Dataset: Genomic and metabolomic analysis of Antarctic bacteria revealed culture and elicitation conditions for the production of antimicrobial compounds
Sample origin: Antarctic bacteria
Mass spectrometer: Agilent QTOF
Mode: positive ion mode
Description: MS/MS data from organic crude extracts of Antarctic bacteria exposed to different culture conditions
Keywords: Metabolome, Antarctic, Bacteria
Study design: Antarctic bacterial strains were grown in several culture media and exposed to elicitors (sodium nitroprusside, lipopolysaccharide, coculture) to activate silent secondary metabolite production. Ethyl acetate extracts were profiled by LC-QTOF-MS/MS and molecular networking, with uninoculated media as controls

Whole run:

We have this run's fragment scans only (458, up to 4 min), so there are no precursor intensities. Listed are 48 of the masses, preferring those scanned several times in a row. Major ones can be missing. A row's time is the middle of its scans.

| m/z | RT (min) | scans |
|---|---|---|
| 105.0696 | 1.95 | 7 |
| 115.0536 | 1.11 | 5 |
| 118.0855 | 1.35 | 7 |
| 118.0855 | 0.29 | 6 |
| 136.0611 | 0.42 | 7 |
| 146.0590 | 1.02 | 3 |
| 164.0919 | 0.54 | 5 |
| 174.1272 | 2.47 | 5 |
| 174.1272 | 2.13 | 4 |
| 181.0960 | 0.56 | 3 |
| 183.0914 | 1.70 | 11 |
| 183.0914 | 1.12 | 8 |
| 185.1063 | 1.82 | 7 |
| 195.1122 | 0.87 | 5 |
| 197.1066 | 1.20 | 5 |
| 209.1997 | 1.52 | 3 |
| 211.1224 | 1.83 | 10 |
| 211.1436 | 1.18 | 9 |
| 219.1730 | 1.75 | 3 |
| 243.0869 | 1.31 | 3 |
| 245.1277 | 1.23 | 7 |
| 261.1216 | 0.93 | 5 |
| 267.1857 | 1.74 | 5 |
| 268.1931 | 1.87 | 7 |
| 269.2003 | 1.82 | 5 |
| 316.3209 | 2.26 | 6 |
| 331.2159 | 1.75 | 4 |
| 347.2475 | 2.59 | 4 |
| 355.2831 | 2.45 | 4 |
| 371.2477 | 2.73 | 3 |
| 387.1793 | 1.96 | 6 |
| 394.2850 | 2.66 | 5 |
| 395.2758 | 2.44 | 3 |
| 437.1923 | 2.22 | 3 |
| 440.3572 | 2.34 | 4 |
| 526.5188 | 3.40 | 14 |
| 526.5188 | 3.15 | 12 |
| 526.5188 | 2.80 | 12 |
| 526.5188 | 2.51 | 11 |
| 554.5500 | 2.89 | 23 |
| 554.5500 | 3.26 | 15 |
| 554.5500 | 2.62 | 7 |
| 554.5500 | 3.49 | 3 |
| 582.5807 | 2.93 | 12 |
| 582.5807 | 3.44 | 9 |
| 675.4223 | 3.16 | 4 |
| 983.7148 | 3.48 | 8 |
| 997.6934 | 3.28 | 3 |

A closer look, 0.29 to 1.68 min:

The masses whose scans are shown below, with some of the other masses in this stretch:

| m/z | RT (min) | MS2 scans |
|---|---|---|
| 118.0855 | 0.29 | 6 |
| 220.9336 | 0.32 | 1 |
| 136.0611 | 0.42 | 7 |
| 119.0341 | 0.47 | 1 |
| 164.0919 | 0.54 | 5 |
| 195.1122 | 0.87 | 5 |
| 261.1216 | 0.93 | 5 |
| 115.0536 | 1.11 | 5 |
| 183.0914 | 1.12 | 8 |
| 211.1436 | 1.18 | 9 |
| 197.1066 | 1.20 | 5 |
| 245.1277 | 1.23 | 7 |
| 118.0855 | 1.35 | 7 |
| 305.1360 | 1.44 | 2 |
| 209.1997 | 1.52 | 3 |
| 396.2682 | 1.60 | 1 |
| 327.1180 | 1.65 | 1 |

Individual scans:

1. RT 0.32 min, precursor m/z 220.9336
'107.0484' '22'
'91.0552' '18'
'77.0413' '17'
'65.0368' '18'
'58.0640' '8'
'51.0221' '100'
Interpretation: Candidate ion formulas, none certain: C7H7BrClO+, score 0.43. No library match.

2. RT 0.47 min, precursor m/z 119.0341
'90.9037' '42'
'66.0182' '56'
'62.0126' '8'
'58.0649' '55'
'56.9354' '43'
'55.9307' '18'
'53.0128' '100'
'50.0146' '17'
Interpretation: Ion formula C5H3N4+; adduct and structure open. This scan alone may not settle the call. Much of the strong signal is not assigned to this ion.

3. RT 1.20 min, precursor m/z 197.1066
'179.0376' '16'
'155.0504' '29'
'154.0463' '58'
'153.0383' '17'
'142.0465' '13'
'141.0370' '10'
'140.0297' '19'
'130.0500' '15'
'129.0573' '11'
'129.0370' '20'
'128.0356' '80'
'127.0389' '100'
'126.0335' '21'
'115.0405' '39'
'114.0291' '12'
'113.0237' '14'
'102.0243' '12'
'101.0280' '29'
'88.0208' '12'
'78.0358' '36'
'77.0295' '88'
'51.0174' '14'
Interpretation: Tentative composition C13H13N2+. This scan alone may not settle the call. Much of the strong signal is not assigned to this ion.

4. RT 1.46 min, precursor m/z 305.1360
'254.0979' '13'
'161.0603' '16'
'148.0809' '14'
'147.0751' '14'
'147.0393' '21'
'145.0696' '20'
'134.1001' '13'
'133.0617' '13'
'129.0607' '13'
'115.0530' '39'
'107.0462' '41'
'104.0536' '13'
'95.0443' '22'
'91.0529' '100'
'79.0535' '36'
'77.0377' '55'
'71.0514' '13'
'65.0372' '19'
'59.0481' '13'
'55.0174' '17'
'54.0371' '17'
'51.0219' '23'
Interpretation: Tentative composition C17H21O5+.
Peak formulas, by exact mass:
- 161.0603 C10H9O2+
- 115.0530 C9H7+
- 91.0529 C7H7+
- 79.0535 C6H7+
- 77.0377 C6H5+
- 65.0372 C5H5+
- 59.0481 C3H7O+
- 55.0174 C3H3O+
- 51.0219 C4H3+

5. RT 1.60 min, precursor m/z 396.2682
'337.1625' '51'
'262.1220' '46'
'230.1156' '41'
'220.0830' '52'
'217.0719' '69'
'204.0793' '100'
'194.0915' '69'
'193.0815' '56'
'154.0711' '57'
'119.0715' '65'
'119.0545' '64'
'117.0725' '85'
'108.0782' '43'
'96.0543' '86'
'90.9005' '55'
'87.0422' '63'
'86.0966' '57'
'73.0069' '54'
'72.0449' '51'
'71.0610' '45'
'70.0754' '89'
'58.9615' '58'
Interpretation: Small ions: 87.0422 C4H7O2+, 86.0966 C5H12N+, 72.0449 C3H6NO+, 71.0610 C3H7N2+. Commonly read as 86.0966 (leucine or isoleucine immonium), though other structures fit. No formula scored well. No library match.

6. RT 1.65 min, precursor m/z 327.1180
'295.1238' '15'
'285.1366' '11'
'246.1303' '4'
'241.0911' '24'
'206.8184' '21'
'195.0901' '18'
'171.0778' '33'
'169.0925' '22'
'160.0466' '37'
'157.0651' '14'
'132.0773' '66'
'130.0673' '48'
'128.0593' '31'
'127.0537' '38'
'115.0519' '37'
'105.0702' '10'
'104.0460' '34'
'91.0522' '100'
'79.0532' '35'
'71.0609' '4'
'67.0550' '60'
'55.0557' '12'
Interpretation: Likely formula C17H20O5 ([M+Na]+, ion C17H20NaO5+). This ion alone may not settle the call.
Peak formulas, by exact mass:
- 171.0778 C10H12NaO+
- 157.0651 C11H9O+
- 127.0537 C10H7+
- 105.0702 C8H9+
- 67.0550 C5H7+
- 55.0557 C4H7+

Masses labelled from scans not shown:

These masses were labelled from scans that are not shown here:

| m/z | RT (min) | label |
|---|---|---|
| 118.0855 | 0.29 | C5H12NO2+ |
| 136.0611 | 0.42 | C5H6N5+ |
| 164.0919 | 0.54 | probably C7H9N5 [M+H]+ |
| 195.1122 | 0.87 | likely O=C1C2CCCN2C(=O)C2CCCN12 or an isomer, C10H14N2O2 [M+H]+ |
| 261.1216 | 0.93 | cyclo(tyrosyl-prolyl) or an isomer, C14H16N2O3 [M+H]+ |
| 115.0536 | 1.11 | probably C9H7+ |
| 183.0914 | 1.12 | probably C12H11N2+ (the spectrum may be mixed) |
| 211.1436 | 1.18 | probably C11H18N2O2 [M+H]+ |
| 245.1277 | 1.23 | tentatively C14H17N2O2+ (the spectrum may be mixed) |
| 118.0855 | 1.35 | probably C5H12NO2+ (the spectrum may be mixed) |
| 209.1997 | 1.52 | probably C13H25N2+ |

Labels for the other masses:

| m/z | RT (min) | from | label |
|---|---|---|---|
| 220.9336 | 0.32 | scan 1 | no label |
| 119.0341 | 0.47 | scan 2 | probably C5H3N4+ (the spectrum may be mixed) |
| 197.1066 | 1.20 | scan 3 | tentatively C13H13N2+ (the spectrum may be mixed) |
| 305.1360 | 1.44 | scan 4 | tentatively C17H21O5+ |
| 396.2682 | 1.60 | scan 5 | no label |
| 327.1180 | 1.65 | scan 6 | probably C17H20O5 [M+Na]+ |